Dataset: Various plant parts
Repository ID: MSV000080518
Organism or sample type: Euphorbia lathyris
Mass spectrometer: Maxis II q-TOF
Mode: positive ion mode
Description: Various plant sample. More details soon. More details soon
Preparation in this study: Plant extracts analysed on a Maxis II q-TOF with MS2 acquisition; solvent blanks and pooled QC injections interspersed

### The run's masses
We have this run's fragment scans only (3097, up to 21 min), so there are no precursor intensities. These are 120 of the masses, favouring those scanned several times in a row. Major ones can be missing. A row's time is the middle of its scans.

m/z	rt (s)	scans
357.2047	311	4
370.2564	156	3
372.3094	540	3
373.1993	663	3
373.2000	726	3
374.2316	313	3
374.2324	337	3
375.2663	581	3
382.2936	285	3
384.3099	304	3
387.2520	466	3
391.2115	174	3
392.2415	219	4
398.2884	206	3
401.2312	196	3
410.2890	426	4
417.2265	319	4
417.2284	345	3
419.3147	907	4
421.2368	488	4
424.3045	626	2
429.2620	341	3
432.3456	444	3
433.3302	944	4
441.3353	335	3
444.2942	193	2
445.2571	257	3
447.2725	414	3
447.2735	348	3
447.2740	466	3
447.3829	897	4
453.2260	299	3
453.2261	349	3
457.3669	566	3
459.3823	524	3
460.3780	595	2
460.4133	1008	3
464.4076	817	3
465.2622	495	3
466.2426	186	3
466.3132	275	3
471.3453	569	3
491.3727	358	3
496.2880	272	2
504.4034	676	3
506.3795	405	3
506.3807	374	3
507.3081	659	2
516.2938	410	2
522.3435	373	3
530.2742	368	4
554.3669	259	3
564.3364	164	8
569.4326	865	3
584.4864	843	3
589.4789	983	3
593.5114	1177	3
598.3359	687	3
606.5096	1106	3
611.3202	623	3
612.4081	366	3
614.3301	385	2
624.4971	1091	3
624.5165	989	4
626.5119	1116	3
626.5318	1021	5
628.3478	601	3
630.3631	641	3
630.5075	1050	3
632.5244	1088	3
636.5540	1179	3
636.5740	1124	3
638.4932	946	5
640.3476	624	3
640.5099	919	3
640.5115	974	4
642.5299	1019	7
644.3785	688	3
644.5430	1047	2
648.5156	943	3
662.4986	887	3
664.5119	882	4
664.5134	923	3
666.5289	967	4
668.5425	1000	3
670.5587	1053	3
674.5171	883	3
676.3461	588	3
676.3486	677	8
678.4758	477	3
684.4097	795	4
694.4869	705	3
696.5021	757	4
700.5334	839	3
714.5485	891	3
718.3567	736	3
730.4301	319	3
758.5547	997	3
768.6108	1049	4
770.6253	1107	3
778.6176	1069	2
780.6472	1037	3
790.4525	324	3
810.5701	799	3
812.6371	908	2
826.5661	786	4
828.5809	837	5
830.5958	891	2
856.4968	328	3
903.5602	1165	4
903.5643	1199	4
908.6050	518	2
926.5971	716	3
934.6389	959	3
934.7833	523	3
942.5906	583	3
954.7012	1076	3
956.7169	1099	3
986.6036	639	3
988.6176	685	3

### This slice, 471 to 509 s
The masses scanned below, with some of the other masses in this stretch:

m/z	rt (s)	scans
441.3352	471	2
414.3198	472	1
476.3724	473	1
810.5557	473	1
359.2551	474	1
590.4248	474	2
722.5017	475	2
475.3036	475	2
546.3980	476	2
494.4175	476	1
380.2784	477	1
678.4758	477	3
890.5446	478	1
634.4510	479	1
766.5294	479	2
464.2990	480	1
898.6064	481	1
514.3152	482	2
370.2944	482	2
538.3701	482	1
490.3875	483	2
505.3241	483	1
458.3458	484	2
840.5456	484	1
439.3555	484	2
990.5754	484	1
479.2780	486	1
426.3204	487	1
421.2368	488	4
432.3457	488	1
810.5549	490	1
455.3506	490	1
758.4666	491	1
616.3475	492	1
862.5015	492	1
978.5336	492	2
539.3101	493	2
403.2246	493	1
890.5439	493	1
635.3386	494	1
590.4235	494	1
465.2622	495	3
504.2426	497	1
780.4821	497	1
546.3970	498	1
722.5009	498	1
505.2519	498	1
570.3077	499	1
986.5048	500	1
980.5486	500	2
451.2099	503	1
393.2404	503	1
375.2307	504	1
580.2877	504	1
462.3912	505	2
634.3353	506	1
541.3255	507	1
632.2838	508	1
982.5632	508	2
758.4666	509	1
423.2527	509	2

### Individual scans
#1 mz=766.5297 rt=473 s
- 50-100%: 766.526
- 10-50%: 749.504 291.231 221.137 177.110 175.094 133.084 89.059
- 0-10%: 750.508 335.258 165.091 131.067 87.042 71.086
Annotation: Ion formula C39H76NO13+; adduct and structure open. Estimated probability 0.96.
Assigned peaks:
  766.526 = precursor
  749.504 = C39H73O13+
  335.258 = C21H35O3+
  291.231 = C19H31O2+
  221.137 = C10H21O5+
  177.110 = C8H17O4+
  175.094 = C8H15O4+
  165.091 = C10H13O2+
  89.059 = C4H9O2+

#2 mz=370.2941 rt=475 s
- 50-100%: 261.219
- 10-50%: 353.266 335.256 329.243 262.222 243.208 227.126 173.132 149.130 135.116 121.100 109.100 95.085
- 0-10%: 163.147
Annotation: Ion C21H40NO4+, likely [M+NH4]+ of C21H36O4; structure open. Estimated probability 0.98.
Assigned peaks:
  353.266 = C21H37O4+
  335.256 = C21H35O3+
  261.219 = C18H29O+
  243.208 = C18H27+
  227.126 = C12H19O4+
  173.132 = C13H17+
  163.147 = C12H19+
  135.116 = C10H15+
  109.100 = C8H13+
  95.085 = C7H11+

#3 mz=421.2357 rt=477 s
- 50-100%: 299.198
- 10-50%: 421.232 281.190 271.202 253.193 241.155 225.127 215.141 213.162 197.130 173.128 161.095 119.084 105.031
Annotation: Ion formula C27H33O4+; adduct and structure open. Estimated probability 0.99. Class: Prenol lipids.
Assigned peaks:
  421.232 = precursor
  299.198 = C20H27O2+
  281.190 = C20H25O+
  253.193 = C19H25+
  225.127 = C16H17O+
  215.141 = C15H19O+
  213.162 = C16H21+
  197.130 = C15H17+
  161.095 = C11H13O+
  119.084 = C9H11+

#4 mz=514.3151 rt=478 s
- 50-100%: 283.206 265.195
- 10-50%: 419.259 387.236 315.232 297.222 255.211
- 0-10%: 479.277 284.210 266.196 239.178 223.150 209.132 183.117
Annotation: Ion C30H44NO6+, likely [M+NH4]+ of C30H40O6; structure open. Estimated probability 0.98.
Assigned peaks:
  479.277 = C30H39O5+
  387.236 = C23H33NO4+•
  315.232 = C21H31O2+
  266.196 = C12H28NO5+
  265.195 = C20H25+
  239.178 = C18H23+
  209.132 = C16H17+

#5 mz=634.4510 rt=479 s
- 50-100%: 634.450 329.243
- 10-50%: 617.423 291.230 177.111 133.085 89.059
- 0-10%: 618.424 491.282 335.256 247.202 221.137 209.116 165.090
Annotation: Ion formula C33H64NO10+; adduct and structure open. Estimated probability 0.96.
Assigned peaks:
  634.450 = precursor
  617.423 = C33H61O10+
  491.282 = C24H43O10+
  335.256 = C21H35O3+
  291.230 = C19H31O2+
  221.137 = C10H21O5+
  209.116 = C12H17O3+
  177.111 = C8H17O4+
  165.090 = C10H13O2+
  89.059 = C4H9O2+

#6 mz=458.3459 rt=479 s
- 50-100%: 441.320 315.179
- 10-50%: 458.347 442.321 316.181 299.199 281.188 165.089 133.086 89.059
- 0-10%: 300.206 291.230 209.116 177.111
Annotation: [M+NH4]+ of C25H44O6; a weak lead is CCCCCCC(C)(C)c1ccc(OCCOCCOCCOCCOCCO)cc1 or something close to it. Estimated probability 0.52. Class: Benzene and substituted derivatives.
Assigned peaks:
  458.347 = precursor
  441.320 = C25H45O6+
  315.179 = C16H27O6+
  209.116 = C12H17O3+
Possible structures for C25H44O6 [M+NH4]+ (probability):
  CCCCCCC(C)(C)c1ccc(OCCOCCOCCOCCOCCO)cc1 30%
  CCCCCCCCCc1ccc(OCCOCCOCCOCCOCCO)cc1 6%
  CCC(C)CCC(CC)c1ccc(OCCOCCOCCOCCOCCO)cc1 4%
  CCCCCC(C)(CC)c1ccc(OCCOCCOCCOCCOCCO)cc1 4%
  not listed 56%

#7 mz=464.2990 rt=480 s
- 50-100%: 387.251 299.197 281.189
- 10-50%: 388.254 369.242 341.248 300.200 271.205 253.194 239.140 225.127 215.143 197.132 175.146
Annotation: Ion C26H42NO6+, likely [M+NH4]+ of C26H38O6; structure open. Estimated probability 0.99. Class: Prenol lipids.
Assigned peaks:
  387.251 = C24H35O4+
  369.242 = C24H33O3+
  341.248 = C23H33O2+
  299.197 = C20H27O2+
  271.205 = C19H27O+
  253.194 = C19H25+
  225.127 = C16H17O+
  197.132 = C15H17+
  175.146 = C13H19+
Possible structures for C26H38O6 [M+NH4]+ (probability):
  CC(=O)OC12CC(C)C(OC(=O)C(C)C)C1C1OC1(C)CCC1C(C=C(C)C2=O)C1(C)C 6%
  CCCC(=O)OC1C(C)CC2(OC(C)=O)C(=O)C(C)=CC3C(CCC4(C)OC4C12)C3(C)C (in silico) 5%
  not listed 89%

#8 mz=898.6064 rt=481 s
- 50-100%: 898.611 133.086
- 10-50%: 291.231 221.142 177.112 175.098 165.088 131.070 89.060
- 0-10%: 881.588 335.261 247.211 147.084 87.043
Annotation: Best ion formula, uncertain: C45H88NO16+. Estimated probability 0.79.
Assigned peaks:
  898.611 = precursor
  291.231 = C19H31O2+
  177.112 = C8H17O4+
  175.098 = C11H13NO+•
  131.070 = C6H11O3+
  89.060 = C4H9O2+
  87.043 = C4H7O2+

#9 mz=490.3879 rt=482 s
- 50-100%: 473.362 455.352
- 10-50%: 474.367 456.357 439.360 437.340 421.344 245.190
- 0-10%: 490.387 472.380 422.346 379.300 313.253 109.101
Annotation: Ion formula C30H52NO4+; adduct and structure open. Estimated probability 1.00.
Assigned peaks:
  490.387 = precursor
  473.362 = C30H49O4+
  455.352 = C30H47O3+
  437.340 = C30H45O2+
  379.300 = C27H39O+
  245.190 = C17H25O+
  109.101 = C8H13+

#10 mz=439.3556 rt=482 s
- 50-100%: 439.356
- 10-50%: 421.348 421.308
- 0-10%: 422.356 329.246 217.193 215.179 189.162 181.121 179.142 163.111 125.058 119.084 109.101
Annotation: Ion formula C30H47O2+; adduct and structure open. Estimated probability 0.95.
Assigned peaks:
  439.356 = precursor
  329.246 = C22H33O2+
  217.193 = C16H25+
  215.179 = C16H23+
  189.162 = C14H21+
  181.121 = C11H17O2+
  179.142 = C12H19O+
  163.111 = C11H15O+
  125.058 = C7H9O2+
  119.084 = C9H11+
  109.101 = C8H13+

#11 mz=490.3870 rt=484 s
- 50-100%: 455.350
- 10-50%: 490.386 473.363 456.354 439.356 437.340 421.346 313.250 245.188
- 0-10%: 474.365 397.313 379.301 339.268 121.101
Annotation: Ion C30H52NO4+, likely [M+NH4]+ of C30H48O4; structure open. Estimated probability 0.94.
Assigned peaks:
  490.386 = precursor
  455.350 = C30H47O3+
  437.340 = C30H45O2+
  313.250 = C22H33O+
  245.188 = C17H25O+

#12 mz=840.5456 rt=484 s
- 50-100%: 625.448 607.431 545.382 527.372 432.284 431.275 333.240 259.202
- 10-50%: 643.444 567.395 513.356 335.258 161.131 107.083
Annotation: Best ion formula, uncertain: C49H79NO8P+. The call may need more than this one scan. Estimated probability 0.66.
Assigned peaks:
  527.372 = C33H51O5+
  513.356 = C32H49O5+
  432.284 = C22H43NO5P+
  335.258 = C21H35O3+
  333.240 = C21H33O3+

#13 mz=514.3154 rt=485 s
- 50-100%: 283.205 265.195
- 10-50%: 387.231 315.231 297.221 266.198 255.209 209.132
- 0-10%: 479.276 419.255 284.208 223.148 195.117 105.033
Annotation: Ion C30H44NO6+, likely [M+NH4]+ of C30H40O6; structure open. Estimated probability 0.98.
Assigned peaks:
  479.276 = C30H39O5+
  419.255 = C28H35O3+
  387.231 = C27H31O2+
  315.231 = C21H31O2+
  297.221 = C21H29O+
  283.205 = C20H27O+
  265.195 = C20H25+
  255.209 = C19H27+
  223.148 = C17H19+
  209.132 = C16H17+
  195.117 = C15H15+
  105.033 = C7H5O+

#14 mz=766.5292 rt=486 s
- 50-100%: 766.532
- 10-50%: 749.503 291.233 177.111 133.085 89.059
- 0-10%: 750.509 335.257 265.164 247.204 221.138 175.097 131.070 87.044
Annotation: Best ion formula, uncertain: C39H76NO13+. Estimated probability 0.59.
Assigned peaks:
  766.532 = precursor
  749.503 = C39H73O13+
  335.257 = C21H35O3+
  265.164 = C12H25O6+
  247.204 = C17H27O+
  221.138 = C10H21O5+
  177.111 = C8H17O4+
  175.097 = C11H13NO+•
  131.070 = C6H11O3+
  89.059 = C4H9O2+
  87.044 = C4H7O2+

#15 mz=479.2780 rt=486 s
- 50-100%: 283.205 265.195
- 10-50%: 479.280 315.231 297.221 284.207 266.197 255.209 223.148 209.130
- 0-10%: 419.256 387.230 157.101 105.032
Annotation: Comes out with scan 6, and the two masses fit one molecule, C25H44O6, as [M+NH4]+ there and [M+K]+ here. From this scan alone: Best ion formula, uncertain: C30H39O5+. Estimated probability 0.75.
Assigned peaks:
  479.280 = precursor
  419.256 = C28H35O3+
  387.230 = C27H31O2+
  315.231 = C21H31O2+
  297.221 = C21H29O+
  283.205 = C20H27O+
  265.195 = C20H25+
  255.209 = C19H27+
  209.130 = C16H17+
  157.101 = C12H13+
  105.032 = C7H5O+

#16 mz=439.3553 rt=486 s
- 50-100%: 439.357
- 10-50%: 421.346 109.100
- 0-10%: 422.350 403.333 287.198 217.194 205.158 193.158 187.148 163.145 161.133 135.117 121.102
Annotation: Ion formula C30H47O2+; adduct and structure open. Estimated probability 0.99.
Assigned peaks:
  439.357 = precursor
  421.346 = C30H45O+
  403.333 = C30H43+
  287.198 = C19H27O2+
  217.194 = C16H25+
  205.158 = C14H21O+
  193.158 = C13H21O+
  187.148 = C14H19+
  135.117 = C10H15+
  109.100 = C8H13+

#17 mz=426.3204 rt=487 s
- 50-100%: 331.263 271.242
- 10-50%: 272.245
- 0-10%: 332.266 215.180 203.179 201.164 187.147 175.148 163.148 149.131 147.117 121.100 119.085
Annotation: Ion C24H44NO5+, likely [M+NH4]+ of C24H40O5; structure open. Much of the strong signal is not assigned to this ion.

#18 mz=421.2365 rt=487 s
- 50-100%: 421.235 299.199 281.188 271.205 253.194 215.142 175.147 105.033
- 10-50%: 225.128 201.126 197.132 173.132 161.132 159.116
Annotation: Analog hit: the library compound | C=C1C(O)C(OC(=O)c2ccccc2)C2C(C)(C(=O)O)CCCC2(C)C1CCC(C)=CCO | [M+H-H2O]+ | delta -18.0106 | -H2O. That gives C27H33O4+. Treat the relationship as a lead only.
Assigned peaks:
  421.235 = precursor
  299.199 = C20H27O2+
  281.188 = C20H25O+
  271.205 = C19H27O+
  253.194 = C19H25+
  215.142 = C15H19O+
  201.126 = C14H17O+
  197.132 = C15H17+
  173.132 = C13H17+
  159.116 = C12H15+
  105.033 = C7H5O+

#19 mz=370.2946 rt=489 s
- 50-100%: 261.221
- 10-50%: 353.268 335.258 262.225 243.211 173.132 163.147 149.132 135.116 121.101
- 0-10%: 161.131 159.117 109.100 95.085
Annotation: Ion C21H40NO4+, likely [M+NH4]+ of C21H36O4; structure open. Estimated probability 1.00.
Assigned peaks:
  353.268 = C21H37O4+
  335.258 = C21H35O3+
  261.221 = C18H29O+
  243.211 = C18H27+
  173.132 = C13H17+
  163.147 = C12H19+
  135.116 = C10H15+
  109.100 = C8H13+
  95.085 = C7H11+

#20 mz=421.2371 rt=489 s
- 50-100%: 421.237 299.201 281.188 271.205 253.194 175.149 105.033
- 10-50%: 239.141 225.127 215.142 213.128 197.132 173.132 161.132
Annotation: Ion formula C27H33O4+; adduct and structure open. Estimated probability 0.98.
Assigned peaks:
  421.237 = precursor
  299.201 = C20H27O2+
  281.188 = C20H25O+
  271.205 = C19H27O+
  253.194 = C19H25+
  239.141 = C17H19O+
  225.127 = C16H17O+
  215.142 = C15H19O+
  197.132 = C15H17+
  173.132 = C13H17+
  105.033 = C7H5O+

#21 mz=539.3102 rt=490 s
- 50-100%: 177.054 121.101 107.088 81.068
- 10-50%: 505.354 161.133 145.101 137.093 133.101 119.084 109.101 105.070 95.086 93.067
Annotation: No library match. No confident formula. By mass alone: 145.101 C11H13+, 109.101 C8H13+, 105.070 C8H9+, 95.086 C7H11+.

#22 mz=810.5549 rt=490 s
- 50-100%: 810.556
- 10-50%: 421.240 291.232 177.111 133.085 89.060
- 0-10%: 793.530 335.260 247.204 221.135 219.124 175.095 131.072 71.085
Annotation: Best ion formula, uncertain: C41H80NO14+. Estimated probability 0.74.
Assigned peaks:
  810.556 = precursor
  793.530 = C41H77O14+
  421.240 = C20H37O9+
  335.260 = C24H33N+•
  291.232 = C19H31O2+
  247.204 = C17H27O+
  219.124 = C13H17NO2+•
  177.111 = C8H17O4+
  175.095 = C8H15O4+
  89.060 = C4H9O2+
  71.085 = C5H11+

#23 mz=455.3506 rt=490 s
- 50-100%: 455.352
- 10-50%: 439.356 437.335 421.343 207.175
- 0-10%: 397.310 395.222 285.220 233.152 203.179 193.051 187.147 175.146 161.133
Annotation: Ion formula C30H47O3+; adduct and structure open.

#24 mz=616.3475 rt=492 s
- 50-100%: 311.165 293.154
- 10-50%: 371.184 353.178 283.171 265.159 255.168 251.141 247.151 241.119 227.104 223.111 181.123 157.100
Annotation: Ion formula C34H50NO9+; adduct and structure open. Estimated probability 1.00. Class: Prenol lipids.
Assigned peaks:
  371.184 = C22H27O5+
  353.178 = C15H29O9+
  311.165 = C23H21N+•
  293.154 = C20H21O2+
  265.159 = C19H21O+
  251.141 = C18H19O+
  241.119 = C16H17O2+
  227.104 = C15H15O2+
  223.111 = C16H15O+
  157.100 = C12H13+

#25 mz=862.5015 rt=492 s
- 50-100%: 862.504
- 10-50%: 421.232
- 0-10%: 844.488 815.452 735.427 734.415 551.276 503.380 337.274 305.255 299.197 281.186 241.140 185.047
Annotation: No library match. No confident formula. Neutral losses: H2O to 844.488.

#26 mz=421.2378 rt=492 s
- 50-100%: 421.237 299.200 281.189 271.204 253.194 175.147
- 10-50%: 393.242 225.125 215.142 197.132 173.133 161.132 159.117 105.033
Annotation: Level 3: related to the [M+H-H2O]+ ion of a known compound, C=C1C(O)C(OC(=O)c2ccccc2)C2C(C)(C(=O)O)CCCC2(C)C1CCC(C)=CCO, with -H2O (-18.0106 Da). Ion formula C27H33O4+. The link is tentative.
Assigned peaks:
  421.237 = precursor
  299.200 = C20H27O2+
  281.189 = C20H25O+
  271.204 = C19H27O+
  253.194 = C19H25+
  225.125 = C16H17O+
  215.142 = C15H19O+
  197.132 = C15H17+
  159.117 = C12H15+
  105.033 = C7H5O+

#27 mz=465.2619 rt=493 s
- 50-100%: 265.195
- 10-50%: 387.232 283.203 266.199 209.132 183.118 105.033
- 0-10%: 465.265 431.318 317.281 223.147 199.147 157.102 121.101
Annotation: Ion formula C29H37O5+; adduct and structure open. Estimated probability 0.98.
Assigned peaks:
  465.265 = precursor
  387.232 = C27H31O2+
  283.203 = C20H27O+
  265.195 = C20H25+
  223.147 = C17H19+
  209.132 = C16H17+
  199.147 = C15H19+
  105.033 = C7H5O+

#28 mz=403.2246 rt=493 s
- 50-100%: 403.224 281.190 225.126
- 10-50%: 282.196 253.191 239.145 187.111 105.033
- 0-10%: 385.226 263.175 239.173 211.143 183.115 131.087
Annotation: Best ion formula, uncertain: C27H31O3+. Estimated probability 0.89.
Assigned peaks:
  403.224 = precursor
  282.196 = C20H26O+•
  281.190 = C20H25O+
  225.126 = C16H17O+
  187.111 = C13H15O+
  183.115 = C14H15+
  105.033 = C7H5O+

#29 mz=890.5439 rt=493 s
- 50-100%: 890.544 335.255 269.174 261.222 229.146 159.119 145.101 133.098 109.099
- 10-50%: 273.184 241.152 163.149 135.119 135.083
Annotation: Best ion formula, uncertain: C45H80NO16+. Estimated probability 0.78.
Assigned peaks:
  890.544 = precursor
  335.255 = C21H35O3+
  273.184 = C18H25O2+
  269.174 = C15H25O4+
  229.146 = C15H19NO+•
  145.101 = C11H13+

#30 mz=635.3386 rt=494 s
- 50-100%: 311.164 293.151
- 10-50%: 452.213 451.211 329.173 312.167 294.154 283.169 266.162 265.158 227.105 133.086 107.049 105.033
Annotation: Best ion formula, uncertain: C34H51O11+. Estimated probability 0.79.
Assigned peaks:
  329.173 = C20H25O4+
  311.164 = C20H23O3+
  293.151 = C20H21O2+
  283.169 = C19H23O2+
  265.158 = C19H21O+
  227.105 = C15H15O2+
  107.049 = C7H7O+
  105.033 = C7H5O+
Possible structures for C34H50O11 [M+H]+ (probability):
  Ajugatakasin B, CCC(C)C(=O)OC(CC1(C)C(C)CC(OC(C)=O)C2(COC(C)=O)C1C(OC(=O)C(C)CC)CCC21CO1)C1=CC(=O)OC1 15%
  CCC(C)C(=O)OC(CC1(C)C(C)CC(OC(C)=O)C23COC2(COC(C)=O)CCC(OC(=O)C(C)CC)C13)C1=CC(=O)OC1 9%
  not listed 76%

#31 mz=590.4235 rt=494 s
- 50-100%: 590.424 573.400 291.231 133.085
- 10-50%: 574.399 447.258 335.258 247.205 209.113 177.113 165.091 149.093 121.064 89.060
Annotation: Ion formula C31H60NO9+; adduct and structure open. Estimated probability 1.00. Class: Phenol ethers.
Assigned peaks:
  590.424 = precursor
  447.258 = C22H39O9+
  291.231 = C19H31O2+
  247.205 = C17H27O+
  165.091 = C10H13O2+
  121.064 = C8H9O+

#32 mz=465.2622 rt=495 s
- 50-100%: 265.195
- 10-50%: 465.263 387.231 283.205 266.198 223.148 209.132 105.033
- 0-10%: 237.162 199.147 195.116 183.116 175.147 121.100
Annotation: Ion formula C29H37O5+; adduct and structure open. Estimated probability 0.98.
Assigned peaks:
  465.263 = precursor
  387.231 = C27H31O2+
  283.205 = C20H27O+
  265.195 = C20H25+
  237.162 = C18H21+
  223.148 = C17H19+
  209.132 = C16H17+
  199.147 = C15H19+
  195.116 = C15H15+
  183.116 = C14H15+
  175.147 = C13H19+
  105.033 = C7H5O+

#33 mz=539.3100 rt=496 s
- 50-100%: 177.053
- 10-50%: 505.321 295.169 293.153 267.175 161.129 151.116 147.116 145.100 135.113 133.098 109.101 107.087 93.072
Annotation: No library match. No confident formula. Neutral losses: H2S to 505.321. By mass alone: 147.116 C11H15+, 145.100 C11H13+, 109.101 C8H13+.

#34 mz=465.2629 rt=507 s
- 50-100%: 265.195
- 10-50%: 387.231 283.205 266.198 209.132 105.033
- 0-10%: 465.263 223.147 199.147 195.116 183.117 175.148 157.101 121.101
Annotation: Ion formula C29H37O5+; adduct and structure open. Estimated probability 0.98.
Assigned peaks:
  465.263 = precursor
  387.231 = C27H31O2+
  283.205 = C20H27O+
  265.195 = C20H25+
  223.147 = C17H19+
  209.132 = C16H17+
  199.147 = C15H19+
  195.116 = C15H15+
  183.117 = C14H15+
  175.148 = C13H19+
  157.101 = C12H13+
  105.033 = C7H5O+

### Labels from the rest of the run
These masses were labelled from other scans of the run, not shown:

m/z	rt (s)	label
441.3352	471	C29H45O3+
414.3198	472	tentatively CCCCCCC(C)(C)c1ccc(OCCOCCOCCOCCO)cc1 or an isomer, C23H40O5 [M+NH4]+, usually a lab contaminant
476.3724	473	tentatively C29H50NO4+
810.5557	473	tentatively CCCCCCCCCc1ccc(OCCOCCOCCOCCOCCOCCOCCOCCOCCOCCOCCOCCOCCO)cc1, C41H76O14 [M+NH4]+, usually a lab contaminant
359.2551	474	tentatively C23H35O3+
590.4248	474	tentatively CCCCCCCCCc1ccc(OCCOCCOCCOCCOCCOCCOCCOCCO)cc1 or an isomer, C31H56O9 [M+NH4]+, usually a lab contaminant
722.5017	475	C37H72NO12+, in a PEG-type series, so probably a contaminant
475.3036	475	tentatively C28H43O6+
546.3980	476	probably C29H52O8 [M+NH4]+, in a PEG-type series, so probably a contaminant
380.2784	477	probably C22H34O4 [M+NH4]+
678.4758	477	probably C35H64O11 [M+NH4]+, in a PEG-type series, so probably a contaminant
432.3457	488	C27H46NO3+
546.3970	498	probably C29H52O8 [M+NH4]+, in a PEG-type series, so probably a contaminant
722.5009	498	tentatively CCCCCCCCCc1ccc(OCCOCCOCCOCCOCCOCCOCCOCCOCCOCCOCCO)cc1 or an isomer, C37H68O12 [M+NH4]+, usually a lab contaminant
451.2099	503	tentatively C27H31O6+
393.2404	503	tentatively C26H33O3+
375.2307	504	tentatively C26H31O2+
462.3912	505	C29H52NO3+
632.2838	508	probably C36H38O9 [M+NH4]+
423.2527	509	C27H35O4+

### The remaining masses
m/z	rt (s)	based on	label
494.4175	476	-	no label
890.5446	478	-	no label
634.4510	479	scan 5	C33H64NO10+, in a PEG-type series, so probably a contaminant
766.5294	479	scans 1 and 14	C39H76NO13+, in a PEG-type series, so probably a contaminant
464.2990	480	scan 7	probably C26H38O6 [M+NH4]+
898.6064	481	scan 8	tentatively C45H88NO16+
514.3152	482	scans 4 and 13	probably C30H40O6 [M+NH4]+
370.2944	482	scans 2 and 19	probably C21H36O4 [M+NH4]+, in a PEG-type series, so probably a contaminant
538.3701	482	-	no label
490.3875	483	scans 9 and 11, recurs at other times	probably C30H48O4 [M+NH4]+ (perhaps background, or a peak's tail)
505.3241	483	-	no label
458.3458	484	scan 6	tentatively CCCCCCC(C)(C)c1ccc(OCCOCCOCCOCCOCCO)cc1 or an isomer, C25H44O6 [M+NH4]+, usually a lab contaminant
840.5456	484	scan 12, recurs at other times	tentatively C49H79NO8P+ (perhaps background, or a peak's tail)
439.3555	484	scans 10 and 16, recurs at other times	C30H47O2+ (perhaps background, or a peak's tail)
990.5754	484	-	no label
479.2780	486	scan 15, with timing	tentatively C30H39O5+, though it may just be [M+K]+ of the molecule that gives 458.3458 (tentatively CCCCCCC(C)(C)c1ccc(OCCOCCOCCOCCOCCO)cc1 or an isomer), usually a lab contaminant
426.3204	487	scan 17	probably C24H40O5 [M+NH4]+ (the spectrum may be mixed)
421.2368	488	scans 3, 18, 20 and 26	C27H33O4+
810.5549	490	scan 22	tentatively C41H80NO14+, in a PEG-type series, so probably a contaminant
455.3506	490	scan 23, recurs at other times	probably C30H47O3+ (perhaps background, or a peak's tail)
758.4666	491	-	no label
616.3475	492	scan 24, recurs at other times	C34H50NO9+ (perhaps background, or a peak's tail)
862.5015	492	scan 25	no label
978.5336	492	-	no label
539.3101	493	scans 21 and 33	no label
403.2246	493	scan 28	tentatively C27H31O3+
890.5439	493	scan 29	tentatively C45H80NO16+
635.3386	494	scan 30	tentatively C34H51O11+
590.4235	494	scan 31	C31H60NO9+, in a PEG-type series, so probably a contaminant
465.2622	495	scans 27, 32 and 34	C29H37O5+
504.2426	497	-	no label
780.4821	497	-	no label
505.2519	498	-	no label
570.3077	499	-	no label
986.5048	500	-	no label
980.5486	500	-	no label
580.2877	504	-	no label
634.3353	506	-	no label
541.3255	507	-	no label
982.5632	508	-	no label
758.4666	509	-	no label